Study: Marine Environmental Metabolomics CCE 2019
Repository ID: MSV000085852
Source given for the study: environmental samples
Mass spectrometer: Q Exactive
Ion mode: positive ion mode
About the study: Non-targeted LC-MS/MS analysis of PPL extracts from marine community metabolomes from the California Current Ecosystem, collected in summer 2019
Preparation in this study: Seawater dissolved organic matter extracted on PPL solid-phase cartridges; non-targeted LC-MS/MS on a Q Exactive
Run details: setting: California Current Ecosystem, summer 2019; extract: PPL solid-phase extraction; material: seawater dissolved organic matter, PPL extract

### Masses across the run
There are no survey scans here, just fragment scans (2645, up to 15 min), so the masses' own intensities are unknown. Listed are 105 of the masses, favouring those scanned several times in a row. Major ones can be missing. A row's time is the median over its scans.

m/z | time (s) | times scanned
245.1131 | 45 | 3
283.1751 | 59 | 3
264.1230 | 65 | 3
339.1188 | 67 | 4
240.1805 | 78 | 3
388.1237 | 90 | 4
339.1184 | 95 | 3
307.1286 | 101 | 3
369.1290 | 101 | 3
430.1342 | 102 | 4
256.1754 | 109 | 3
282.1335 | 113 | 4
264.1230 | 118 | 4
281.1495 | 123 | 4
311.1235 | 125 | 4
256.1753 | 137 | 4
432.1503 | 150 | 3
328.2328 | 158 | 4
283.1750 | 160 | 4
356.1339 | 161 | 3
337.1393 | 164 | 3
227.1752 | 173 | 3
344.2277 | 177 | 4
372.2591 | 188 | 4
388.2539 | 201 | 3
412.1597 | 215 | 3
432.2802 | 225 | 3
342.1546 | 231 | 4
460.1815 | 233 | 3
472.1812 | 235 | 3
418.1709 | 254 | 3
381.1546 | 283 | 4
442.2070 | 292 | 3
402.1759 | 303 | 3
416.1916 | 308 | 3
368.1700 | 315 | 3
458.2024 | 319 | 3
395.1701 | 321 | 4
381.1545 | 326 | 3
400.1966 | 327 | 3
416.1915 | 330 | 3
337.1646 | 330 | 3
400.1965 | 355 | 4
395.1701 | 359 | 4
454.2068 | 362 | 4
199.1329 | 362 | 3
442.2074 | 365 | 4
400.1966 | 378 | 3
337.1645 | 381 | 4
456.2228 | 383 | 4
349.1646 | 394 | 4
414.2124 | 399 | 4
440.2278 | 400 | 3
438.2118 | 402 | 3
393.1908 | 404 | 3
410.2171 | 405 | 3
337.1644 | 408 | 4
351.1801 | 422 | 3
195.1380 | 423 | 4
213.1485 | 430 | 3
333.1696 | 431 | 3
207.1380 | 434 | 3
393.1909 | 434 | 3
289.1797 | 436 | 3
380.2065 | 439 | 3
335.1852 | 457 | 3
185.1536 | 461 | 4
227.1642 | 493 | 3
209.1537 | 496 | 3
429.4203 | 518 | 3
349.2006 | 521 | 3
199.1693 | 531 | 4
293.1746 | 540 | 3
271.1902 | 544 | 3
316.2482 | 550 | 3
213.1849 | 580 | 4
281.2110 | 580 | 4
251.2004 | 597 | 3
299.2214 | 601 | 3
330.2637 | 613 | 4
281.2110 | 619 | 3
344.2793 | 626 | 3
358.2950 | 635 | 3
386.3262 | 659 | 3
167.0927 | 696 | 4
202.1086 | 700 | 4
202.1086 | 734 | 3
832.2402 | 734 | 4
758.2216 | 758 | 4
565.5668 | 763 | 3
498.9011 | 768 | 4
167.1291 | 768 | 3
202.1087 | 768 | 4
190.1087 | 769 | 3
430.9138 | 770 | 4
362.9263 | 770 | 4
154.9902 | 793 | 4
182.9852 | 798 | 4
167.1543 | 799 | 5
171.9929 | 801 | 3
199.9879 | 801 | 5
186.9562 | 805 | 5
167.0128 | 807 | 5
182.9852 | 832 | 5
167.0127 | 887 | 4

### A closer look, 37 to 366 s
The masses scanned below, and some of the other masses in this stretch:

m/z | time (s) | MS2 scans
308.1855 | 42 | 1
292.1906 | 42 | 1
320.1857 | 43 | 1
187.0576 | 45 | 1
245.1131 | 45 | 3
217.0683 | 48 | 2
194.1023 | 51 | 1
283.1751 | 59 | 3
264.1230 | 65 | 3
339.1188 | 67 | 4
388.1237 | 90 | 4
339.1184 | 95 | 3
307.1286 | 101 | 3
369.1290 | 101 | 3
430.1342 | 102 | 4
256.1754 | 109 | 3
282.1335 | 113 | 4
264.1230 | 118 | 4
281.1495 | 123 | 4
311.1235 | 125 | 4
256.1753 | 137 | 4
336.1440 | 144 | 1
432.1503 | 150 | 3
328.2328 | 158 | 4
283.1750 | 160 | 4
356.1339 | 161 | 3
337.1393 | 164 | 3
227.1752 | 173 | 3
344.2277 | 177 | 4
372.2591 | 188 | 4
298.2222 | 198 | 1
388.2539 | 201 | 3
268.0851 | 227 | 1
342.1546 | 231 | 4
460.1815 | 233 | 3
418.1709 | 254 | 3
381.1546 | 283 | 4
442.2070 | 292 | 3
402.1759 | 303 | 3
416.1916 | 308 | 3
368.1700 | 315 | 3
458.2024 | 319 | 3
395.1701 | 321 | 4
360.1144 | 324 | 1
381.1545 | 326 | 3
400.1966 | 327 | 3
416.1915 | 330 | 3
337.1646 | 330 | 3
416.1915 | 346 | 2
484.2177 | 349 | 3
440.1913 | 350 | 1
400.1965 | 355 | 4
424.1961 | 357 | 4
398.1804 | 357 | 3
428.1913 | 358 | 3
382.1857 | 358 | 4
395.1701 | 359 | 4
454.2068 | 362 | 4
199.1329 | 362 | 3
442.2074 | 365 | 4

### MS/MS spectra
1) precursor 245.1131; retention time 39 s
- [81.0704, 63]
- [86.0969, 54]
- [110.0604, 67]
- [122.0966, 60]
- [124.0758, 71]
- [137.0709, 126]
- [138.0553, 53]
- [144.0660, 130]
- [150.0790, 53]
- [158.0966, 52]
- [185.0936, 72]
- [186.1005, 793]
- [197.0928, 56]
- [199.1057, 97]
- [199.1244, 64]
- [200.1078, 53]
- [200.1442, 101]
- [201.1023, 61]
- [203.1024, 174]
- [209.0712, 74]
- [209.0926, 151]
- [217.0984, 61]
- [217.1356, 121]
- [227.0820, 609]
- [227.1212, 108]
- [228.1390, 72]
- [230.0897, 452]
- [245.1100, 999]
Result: Likely formula C10H16N2O5 ([M+H]+, ion C10H17N2O5+). (p = 0.84).
Chance of each structure for C10H16N2O5 [M+H]+:
palythine, COC1C(=N)CC(O)(CO)CC1=NCC(=O)O: 40%
something else: 60%
Assigned peaks:
81.0704: C6H9+ (loss of C4H8N2O5)
86.0969: C5H12N+ (loss of C5H5NO5)
110.0604: C6H8NO+ (loss of C4H9NO4)
122.0966: C8H12N+ (loss of C2H5NO5)
124.0758: C7H10NO+ (loss of C3H7NO4)
137.0709: C7H9N2O+ (loss of C3H8O4)
138.0553: C7H8NO2+ (loss of C3H9NO3)
144.0660: C6H10NO3+ (loss of C4H7NO2)
185.0936: C8H13N2O3+ (loss of C2H4O2)
197.0928: C9H13N2O3+ (loss of CH4O2)
203.1024: C8H15N2O4+ (loss of C2H2O)
209.0926: C10H13N2O3+ (loss of 2 H2O)
230.0897: C9H14N2O5+•

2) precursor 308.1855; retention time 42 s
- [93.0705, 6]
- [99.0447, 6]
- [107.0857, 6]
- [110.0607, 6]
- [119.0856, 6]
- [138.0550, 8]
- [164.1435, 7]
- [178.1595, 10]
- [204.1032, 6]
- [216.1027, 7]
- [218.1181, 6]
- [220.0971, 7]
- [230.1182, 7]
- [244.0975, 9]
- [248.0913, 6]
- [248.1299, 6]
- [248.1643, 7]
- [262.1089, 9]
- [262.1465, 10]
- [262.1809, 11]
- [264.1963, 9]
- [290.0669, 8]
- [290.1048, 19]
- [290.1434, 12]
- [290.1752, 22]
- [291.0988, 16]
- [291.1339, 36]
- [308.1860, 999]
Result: Composition C17H26NO4+; not identified further. This scan alone may not settle the call. (p = 0.92).
Assigned peaks:
93.0705: C7H9+
99.0447: C5H7O2+
107.0857: C8H11+
110.0607: C6H8NO+ (loss of C11H18O3)
119.0856: C9H11+ (loss of C8H15NO4)
138.0550: C7H8NO2+ (loss of C10H18O2)
164.1435: C11H18N+ (loss of C6H8O4)
178.1595: C12H20N+ (loss of C5H6O4)
204.1032: C12H14NO2+ (loss of C5H12O2)
218.1181: C13H16NO2+ (loss of C4H10O2)
220.0971: C12H14NO3+ (loss of C5H12O)
230.1182: C14H16NO2+
248.1299: C14H18NO3+ (loss of C3H8O)
248.1643: C15H22NO2+ (loss of C2H4O2)
262.1809: C16H24NO2+ (loss of CH2O2)
264.1963: C16H26NO2+ (loss of CO2)
290.1752: C17H24NO3+ (loss of H2O)
308.1860: C17H26NO4+ (precursor)

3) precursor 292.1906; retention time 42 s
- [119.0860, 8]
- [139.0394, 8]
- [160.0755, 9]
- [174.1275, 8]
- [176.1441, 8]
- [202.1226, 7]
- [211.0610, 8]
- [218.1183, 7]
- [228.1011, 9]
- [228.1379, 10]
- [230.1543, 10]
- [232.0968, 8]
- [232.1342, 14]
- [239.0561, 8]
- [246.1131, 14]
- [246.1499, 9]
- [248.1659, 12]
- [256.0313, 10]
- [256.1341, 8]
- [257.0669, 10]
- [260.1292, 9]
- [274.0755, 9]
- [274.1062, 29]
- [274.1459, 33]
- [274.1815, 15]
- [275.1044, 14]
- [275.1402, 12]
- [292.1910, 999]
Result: Likely formula C17H25NO3 ([M+H]+, ion C17H26NO3+).

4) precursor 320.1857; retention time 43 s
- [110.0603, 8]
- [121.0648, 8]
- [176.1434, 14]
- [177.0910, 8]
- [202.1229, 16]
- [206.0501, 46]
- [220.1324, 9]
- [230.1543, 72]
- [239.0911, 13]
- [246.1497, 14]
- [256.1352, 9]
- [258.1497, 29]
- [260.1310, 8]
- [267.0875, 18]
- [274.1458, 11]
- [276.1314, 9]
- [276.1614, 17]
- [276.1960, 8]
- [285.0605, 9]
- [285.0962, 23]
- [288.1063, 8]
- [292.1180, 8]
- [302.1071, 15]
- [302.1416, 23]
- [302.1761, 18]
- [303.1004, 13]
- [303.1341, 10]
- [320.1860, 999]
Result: Tentative composition C18H26NO4+. This scan alone may not settle the call.

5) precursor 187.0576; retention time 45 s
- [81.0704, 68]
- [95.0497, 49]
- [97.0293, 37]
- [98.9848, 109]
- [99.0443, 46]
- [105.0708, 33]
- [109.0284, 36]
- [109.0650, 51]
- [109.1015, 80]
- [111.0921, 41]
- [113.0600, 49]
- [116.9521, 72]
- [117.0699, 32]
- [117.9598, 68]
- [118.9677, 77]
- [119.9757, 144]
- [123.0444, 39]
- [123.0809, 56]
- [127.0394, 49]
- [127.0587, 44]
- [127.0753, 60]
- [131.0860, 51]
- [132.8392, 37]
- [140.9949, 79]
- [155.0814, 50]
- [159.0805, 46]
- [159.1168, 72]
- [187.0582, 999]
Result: Tentative composition C6H12NaO5+. This scan alone may not settle the call.

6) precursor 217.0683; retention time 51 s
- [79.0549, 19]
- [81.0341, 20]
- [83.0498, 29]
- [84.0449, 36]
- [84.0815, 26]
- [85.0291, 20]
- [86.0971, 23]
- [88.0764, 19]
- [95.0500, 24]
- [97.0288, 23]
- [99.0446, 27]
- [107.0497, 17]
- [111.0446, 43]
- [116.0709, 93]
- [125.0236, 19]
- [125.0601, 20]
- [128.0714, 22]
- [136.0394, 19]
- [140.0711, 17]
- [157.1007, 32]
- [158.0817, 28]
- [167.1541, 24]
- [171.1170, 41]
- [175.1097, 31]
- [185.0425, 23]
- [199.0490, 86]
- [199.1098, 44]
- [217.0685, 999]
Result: Mass differences fit CH4O to 185.0425. Low-mass fragments fit 140.0711 C7H10NO2+, 136.0394 C7H6NO2+, 107.0497 C7H7O+, 84.0449 C4H6NO+, 81.0341 C5H5O+, 79.0549 C6H7+.

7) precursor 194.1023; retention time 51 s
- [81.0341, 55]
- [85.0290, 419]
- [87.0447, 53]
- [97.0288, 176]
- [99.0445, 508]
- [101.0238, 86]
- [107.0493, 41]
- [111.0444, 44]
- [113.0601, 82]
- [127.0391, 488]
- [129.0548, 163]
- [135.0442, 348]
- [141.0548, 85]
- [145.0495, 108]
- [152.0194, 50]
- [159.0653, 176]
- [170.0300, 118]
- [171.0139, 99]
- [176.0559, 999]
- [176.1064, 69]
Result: Likely formula C7H12O5 ([M+NH4]+, ion C7H16NO5+). (p = 0.94).
Assigned peaks:
81.0341: C5H5O+
85.0290: C4H5O2+
87.0447: C4H7O2+ (loss of C3H9NO3)
97.0288: C5H5O2+
99.0445: C5H7O2+
101.0238: C4H5O3+
111.0444: C6H7O2+
113.0601: C6H9O2+
127.0391: C6H7O3+
129.0548: C6H9O3+
141.0548: C7H9O3+ (loss of 2 H2O + NH3)
145.0495: C6H9O4+
159.0653: C7H11O4+ (loss of H2O + NH3)

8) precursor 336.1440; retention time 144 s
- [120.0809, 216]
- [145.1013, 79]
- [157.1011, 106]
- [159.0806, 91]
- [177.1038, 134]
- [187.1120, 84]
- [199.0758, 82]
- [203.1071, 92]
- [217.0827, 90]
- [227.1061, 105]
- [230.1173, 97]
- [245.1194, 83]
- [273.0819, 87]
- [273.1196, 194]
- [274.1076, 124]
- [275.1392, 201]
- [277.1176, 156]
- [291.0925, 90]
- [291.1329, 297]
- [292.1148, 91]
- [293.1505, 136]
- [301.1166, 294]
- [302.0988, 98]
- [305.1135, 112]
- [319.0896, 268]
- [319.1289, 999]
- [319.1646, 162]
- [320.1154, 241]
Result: Tentative composition C17H22NO6+. Some main peaks are unassigned, so the spectrum may be mixed.

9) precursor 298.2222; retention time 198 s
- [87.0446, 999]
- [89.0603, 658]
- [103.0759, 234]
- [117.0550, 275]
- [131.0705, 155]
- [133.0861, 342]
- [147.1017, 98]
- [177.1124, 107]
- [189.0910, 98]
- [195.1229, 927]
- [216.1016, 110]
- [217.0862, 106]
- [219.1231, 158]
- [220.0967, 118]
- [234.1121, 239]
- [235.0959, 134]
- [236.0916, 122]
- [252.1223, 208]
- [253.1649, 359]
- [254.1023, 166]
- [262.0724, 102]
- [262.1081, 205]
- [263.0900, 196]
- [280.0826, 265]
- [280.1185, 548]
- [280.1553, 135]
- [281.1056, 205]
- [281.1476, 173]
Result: Likely formula C13H28O6 ([M+NH4]+, ion C13H32NO6+). This scan alone may not settle the call. (p = 0.88).
Assigned peaks:
87.0446: C4H7O2+
89.0603: C4H9O2+
103.0759: C5H11O2+
117.0550: C5H9O3+
131.0705: C6H11O3+
147.1017: C7H15O3+
195.1229: C8H19O5+ (loss of C5H13NO)
253.1649: C11H25O6+ (loss of C2H7N)

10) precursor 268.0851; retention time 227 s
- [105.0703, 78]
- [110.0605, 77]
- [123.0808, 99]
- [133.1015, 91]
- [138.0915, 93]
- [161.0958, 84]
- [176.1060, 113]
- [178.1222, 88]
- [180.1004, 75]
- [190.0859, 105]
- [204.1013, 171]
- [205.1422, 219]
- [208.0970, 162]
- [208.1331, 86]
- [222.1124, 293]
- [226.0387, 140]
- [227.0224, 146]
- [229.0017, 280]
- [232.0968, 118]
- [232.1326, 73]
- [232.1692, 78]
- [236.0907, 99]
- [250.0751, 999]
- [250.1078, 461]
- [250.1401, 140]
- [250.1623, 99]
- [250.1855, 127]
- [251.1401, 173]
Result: Likely metal adduct ion. (p = 0.62)

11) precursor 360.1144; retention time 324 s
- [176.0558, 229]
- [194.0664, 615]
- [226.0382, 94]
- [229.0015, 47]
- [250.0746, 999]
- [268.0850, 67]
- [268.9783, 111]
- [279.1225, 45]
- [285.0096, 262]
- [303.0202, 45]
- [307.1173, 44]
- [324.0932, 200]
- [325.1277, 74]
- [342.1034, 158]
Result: Mass differences fit 2 H2O to 324.0932. Candidate ion formulas, none certain: C12H26NO7S2+, score 0.25.

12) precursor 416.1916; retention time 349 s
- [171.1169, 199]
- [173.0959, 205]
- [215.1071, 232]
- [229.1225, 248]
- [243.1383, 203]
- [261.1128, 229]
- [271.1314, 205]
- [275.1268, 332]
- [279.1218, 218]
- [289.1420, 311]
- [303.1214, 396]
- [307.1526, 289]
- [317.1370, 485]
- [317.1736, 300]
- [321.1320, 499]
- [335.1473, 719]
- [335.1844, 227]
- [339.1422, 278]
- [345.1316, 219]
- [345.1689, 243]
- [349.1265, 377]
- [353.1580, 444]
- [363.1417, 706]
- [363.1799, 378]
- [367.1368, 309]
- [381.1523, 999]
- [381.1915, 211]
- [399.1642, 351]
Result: Composition C19H30NO9+; not identified further. This scan alone may not settle the call.

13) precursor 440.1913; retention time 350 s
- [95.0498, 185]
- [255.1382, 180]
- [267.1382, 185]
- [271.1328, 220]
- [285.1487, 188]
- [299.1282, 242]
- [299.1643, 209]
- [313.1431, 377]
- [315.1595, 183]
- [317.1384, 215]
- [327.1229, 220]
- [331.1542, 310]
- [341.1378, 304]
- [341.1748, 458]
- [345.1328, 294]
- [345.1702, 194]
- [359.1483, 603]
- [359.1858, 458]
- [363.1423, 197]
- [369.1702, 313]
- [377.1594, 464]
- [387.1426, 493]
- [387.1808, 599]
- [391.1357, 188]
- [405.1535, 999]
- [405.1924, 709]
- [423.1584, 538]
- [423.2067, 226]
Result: Likely formula C21H26O9 ([M+NH4]+, ion C21H30NO9+).

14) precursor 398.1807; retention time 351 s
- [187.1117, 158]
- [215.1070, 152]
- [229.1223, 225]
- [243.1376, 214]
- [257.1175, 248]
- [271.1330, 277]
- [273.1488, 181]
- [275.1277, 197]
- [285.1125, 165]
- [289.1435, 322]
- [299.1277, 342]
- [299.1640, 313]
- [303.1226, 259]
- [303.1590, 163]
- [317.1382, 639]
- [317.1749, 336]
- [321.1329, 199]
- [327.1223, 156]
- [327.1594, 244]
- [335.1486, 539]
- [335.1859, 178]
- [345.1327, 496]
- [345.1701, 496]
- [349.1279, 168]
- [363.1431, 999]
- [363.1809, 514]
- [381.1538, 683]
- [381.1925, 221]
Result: Likely formula C19H24O8 ([M+NH4]+, ion C19H28NO8+).

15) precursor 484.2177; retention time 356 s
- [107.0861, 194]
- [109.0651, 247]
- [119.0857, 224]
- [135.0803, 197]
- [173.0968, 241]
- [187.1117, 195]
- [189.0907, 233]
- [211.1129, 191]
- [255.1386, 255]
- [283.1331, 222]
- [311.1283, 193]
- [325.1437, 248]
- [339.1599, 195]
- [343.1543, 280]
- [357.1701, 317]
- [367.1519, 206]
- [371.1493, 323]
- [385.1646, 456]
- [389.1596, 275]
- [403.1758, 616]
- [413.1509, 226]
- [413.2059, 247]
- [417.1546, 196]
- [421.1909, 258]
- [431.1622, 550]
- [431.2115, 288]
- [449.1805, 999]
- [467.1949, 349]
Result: Composition C23H34NO10+; not identified further. (p = 0.95).
Assigned peaks:
107.0861: C8H11+
109.0651: C7H9O+
119.0857: C9H11+
135.0803: C9H11O+
173.0968: C12H13O+
187.1117: C13H15O+
189.0907: C12H13O2+
211.1129: C15H15O+
255.1386: C17H19O2+
325.1437: C20H21O4+
339.1599: C21H23O4+
343.1543: C20H23O5+
357.1701: C21H25O5+
371.1493: C21H23O6+
385.1646: C22H25O6+
389.1596: C21H25O7+
403.1758: C22H27O7+
413.2059: C20H31NO8+•
417.1546: C22H25O8+

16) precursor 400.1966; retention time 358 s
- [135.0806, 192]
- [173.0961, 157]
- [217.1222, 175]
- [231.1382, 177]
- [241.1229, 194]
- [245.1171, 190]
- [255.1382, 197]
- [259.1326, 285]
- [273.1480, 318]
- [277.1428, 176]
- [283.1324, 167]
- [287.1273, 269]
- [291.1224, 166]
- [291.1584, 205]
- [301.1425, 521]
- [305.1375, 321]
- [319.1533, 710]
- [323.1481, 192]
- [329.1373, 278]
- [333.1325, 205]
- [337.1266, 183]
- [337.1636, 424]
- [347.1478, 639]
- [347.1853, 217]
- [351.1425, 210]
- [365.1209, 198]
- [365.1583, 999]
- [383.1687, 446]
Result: Composition C19H30NO8+; not identified further. This scan alone may not settle the call.

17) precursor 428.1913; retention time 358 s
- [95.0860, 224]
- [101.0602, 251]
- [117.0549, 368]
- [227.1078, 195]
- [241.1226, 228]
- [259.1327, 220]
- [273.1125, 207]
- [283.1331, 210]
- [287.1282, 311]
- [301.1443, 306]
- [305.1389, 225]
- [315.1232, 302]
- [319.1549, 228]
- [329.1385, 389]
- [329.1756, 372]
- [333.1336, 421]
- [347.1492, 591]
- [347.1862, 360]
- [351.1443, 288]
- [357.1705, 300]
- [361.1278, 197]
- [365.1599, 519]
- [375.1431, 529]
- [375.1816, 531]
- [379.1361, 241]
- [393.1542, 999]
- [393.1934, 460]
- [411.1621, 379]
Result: Likely formula C20H26O9 ([M+NH4]+, ion C20H30NO9+). (p = 0.96).
Assigned peaks:
95.0860: C7H11+
101.0602: C5H9O2+
117.0549: C5H9O3+
227.1078: C15H15O2+
259.1327: C16H19O3+ (loss of C4H11NO6)
283.1331: C18H19O3+
287.1282: C17H19O4+
301.1443: C18H21O4+
305.1389: C17H21O5+ (loss of C3H9NO4)
315.1232: C18H19O5+
319.1549: C18H23O5+ (loss of C2H7NO4)
329.1385: C19H21O5+
333.1336: C18H21O6+
347.1492: C19H23O6+
351.1443: C18H23O7+ (loss of C2H7NO2)
365.1599: C19H25O7+ (loss of CH5NO2)

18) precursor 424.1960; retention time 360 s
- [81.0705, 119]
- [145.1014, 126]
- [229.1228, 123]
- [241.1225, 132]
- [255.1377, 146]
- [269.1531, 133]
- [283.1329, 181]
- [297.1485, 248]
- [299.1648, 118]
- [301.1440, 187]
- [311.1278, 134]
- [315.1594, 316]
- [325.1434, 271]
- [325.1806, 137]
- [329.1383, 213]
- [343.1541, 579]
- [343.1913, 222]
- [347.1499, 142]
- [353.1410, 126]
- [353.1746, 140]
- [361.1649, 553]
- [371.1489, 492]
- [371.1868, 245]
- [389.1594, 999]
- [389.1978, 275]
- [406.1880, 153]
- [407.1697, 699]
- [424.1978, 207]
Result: Likely formula C21H26O8 ([M+NH4]+, ion C21H30NO8+). (p = 0.93).
Assigned peaks:
81.0705: C6H9+
229.1228: C15H17O2+ (loss of C6H13NO6)
241.1225: C16H17O2+ (loss of C5H13NO6)
283.1329: C18H19O3+
297.1485: C19H21O3+
299.1648: C19H23O3+ (loss of C2H7NO5)
301.1440: C18H21O4+ (loss of C3H9NO4)
311.1278: C19H19O4+
315.1594: C19H23O4+ (loss of C2H7NO4)
343.1541: C20H23O5+
347.1499: C19H23O6+ (loss of C2H7NO2)
361.1649: C20H25O6+ (loss of CH5NO2)
371.1489: C21H23O6+ (loss of 2 H2O + NH3)
406.1880: C21H28NO7+ (loss of H2O)
424.1978: C21H30NO8+ (precursor)

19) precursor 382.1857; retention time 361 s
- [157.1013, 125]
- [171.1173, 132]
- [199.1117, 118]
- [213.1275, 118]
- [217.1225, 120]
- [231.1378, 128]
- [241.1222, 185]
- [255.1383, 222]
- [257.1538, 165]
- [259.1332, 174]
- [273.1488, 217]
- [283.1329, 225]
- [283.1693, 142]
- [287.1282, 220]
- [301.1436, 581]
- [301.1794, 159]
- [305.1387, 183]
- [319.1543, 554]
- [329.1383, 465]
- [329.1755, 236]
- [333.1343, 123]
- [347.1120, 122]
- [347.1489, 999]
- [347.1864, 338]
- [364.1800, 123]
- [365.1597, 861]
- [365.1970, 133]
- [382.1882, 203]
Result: Likely formula C19H24O7 ([M+NH4]+, ion C19H28NO7+). (p = 0.97).
Assigned peaks:
157.1013: C12H13+
171.1173: C13H15+
199.1117: C14H15O+ (loss of C5H13NO6)
213.1275: C15H17O+ (loss of C4H11NO6)
217.1225: C14H17O2+ (loss of C5H11NO5)
231.1378: C15H19O2+ (loss of C4H9NO5)
241.1222: C16H17O2+
255.1383: C17H19O2+
257.1538: C17H21O2+ (loss of C2H7NO5)
259.1332: C16H19O3+ (loss of C3H9NO4)
273.1488: C17H21O3+ (loss of C2H7NO4)
283.1329: C18H19O3+
287.1282: C17H19O4+
301.1436: C18H21O4+
305.1387: C17H21O5+ (loss of C2H7NO2)
319.1543: C18H23O5+ (loss of CH5NO2)
333.1343: C18H21O6+
365.1597: C19H25O7+ (loss of NH3)
382.1882: C19H28NO7+ (precursor)

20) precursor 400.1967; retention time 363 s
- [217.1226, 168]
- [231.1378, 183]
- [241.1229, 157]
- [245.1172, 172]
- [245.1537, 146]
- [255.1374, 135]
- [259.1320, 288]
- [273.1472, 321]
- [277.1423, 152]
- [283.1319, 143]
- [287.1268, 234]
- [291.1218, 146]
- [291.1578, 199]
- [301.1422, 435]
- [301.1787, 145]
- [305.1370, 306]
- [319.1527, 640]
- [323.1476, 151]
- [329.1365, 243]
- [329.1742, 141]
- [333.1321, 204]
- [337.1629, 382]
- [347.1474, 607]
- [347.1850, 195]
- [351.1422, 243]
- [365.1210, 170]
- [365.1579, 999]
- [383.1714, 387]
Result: Composition C19H30NO8+; not identified further. This scan alone may not settle the call.

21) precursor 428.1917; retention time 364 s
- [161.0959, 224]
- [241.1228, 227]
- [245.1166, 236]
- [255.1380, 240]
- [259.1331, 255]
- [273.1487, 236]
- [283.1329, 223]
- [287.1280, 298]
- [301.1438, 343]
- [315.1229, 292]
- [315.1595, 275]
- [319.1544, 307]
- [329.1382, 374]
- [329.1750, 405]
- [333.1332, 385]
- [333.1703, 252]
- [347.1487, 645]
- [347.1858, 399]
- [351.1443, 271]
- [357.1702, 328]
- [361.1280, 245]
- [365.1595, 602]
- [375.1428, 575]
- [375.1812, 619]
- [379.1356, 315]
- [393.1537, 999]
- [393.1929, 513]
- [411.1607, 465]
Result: Likely formula C20H26O9 ([M+NH4]+, ion C20H30NO9+).

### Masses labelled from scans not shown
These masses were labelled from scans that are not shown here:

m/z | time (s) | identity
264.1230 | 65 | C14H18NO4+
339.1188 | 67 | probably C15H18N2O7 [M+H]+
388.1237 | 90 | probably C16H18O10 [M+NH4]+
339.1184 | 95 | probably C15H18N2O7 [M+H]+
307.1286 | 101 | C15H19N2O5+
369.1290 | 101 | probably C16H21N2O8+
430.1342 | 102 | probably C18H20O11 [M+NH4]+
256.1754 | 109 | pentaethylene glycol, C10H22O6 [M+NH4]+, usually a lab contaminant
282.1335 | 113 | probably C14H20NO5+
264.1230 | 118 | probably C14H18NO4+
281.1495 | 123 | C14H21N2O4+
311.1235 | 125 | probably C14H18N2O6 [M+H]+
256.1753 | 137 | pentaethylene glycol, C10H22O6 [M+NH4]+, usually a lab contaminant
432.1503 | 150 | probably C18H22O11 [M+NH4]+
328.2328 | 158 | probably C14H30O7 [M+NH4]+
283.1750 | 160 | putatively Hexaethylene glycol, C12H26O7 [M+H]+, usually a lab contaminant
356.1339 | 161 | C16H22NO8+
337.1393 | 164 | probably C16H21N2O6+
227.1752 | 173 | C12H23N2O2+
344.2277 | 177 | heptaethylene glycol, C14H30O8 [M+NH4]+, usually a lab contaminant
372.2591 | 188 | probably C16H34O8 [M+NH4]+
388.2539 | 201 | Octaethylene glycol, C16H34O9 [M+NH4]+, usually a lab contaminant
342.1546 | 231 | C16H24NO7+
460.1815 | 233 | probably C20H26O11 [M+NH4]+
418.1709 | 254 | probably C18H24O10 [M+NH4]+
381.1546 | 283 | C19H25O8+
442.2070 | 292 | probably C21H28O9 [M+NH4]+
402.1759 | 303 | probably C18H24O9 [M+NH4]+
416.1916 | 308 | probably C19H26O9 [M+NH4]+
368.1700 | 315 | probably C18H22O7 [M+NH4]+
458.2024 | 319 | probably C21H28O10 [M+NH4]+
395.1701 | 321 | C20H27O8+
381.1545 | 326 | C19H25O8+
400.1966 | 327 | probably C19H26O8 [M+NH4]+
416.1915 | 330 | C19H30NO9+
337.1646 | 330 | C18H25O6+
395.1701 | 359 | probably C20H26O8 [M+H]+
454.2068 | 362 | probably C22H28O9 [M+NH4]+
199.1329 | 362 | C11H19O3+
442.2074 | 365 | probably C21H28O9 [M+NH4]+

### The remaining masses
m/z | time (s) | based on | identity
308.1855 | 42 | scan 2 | probably C17H26NO4+
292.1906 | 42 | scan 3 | probably C17H25NO3 [M+H]+
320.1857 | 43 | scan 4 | tentatively C18H26NO4+
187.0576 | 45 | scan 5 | tentatively C6H12NaO5+
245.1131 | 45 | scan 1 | probably C10H16N2O5 [M+H]+
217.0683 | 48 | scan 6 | no label
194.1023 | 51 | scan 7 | probably C7H12O5 [M+NH4]+
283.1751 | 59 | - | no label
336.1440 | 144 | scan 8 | tentatively C17H22NO6+ (the spectrum may be mixed)
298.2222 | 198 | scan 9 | probably C13H28O6 [M+NH4]+
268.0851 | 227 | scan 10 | probably a metal adduct ion
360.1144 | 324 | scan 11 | no label
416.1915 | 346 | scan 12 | probably C19H30NO9+
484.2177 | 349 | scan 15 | C23H34NO10+
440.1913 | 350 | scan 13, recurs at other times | probably C21H26O9 [M+NH4]+ (perhaps background, or a peak's tail)
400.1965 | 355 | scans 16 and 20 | probably C19H30NO8+
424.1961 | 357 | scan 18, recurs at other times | probably C21H26O8 [M+NH4]+ (perhaps background, or a peak's tail)
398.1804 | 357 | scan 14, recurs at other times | probably C19H24O8 [M+NH4]+ (perhaps background, or a peak's tail)
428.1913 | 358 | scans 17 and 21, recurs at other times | probably C20H26O9 [M+NH4]+ (perhaps background, or a peak's tail)
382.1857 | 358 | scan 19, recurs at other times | probably C19H24O7 [M+NH4]+ (perhaps background, or a peak's tail)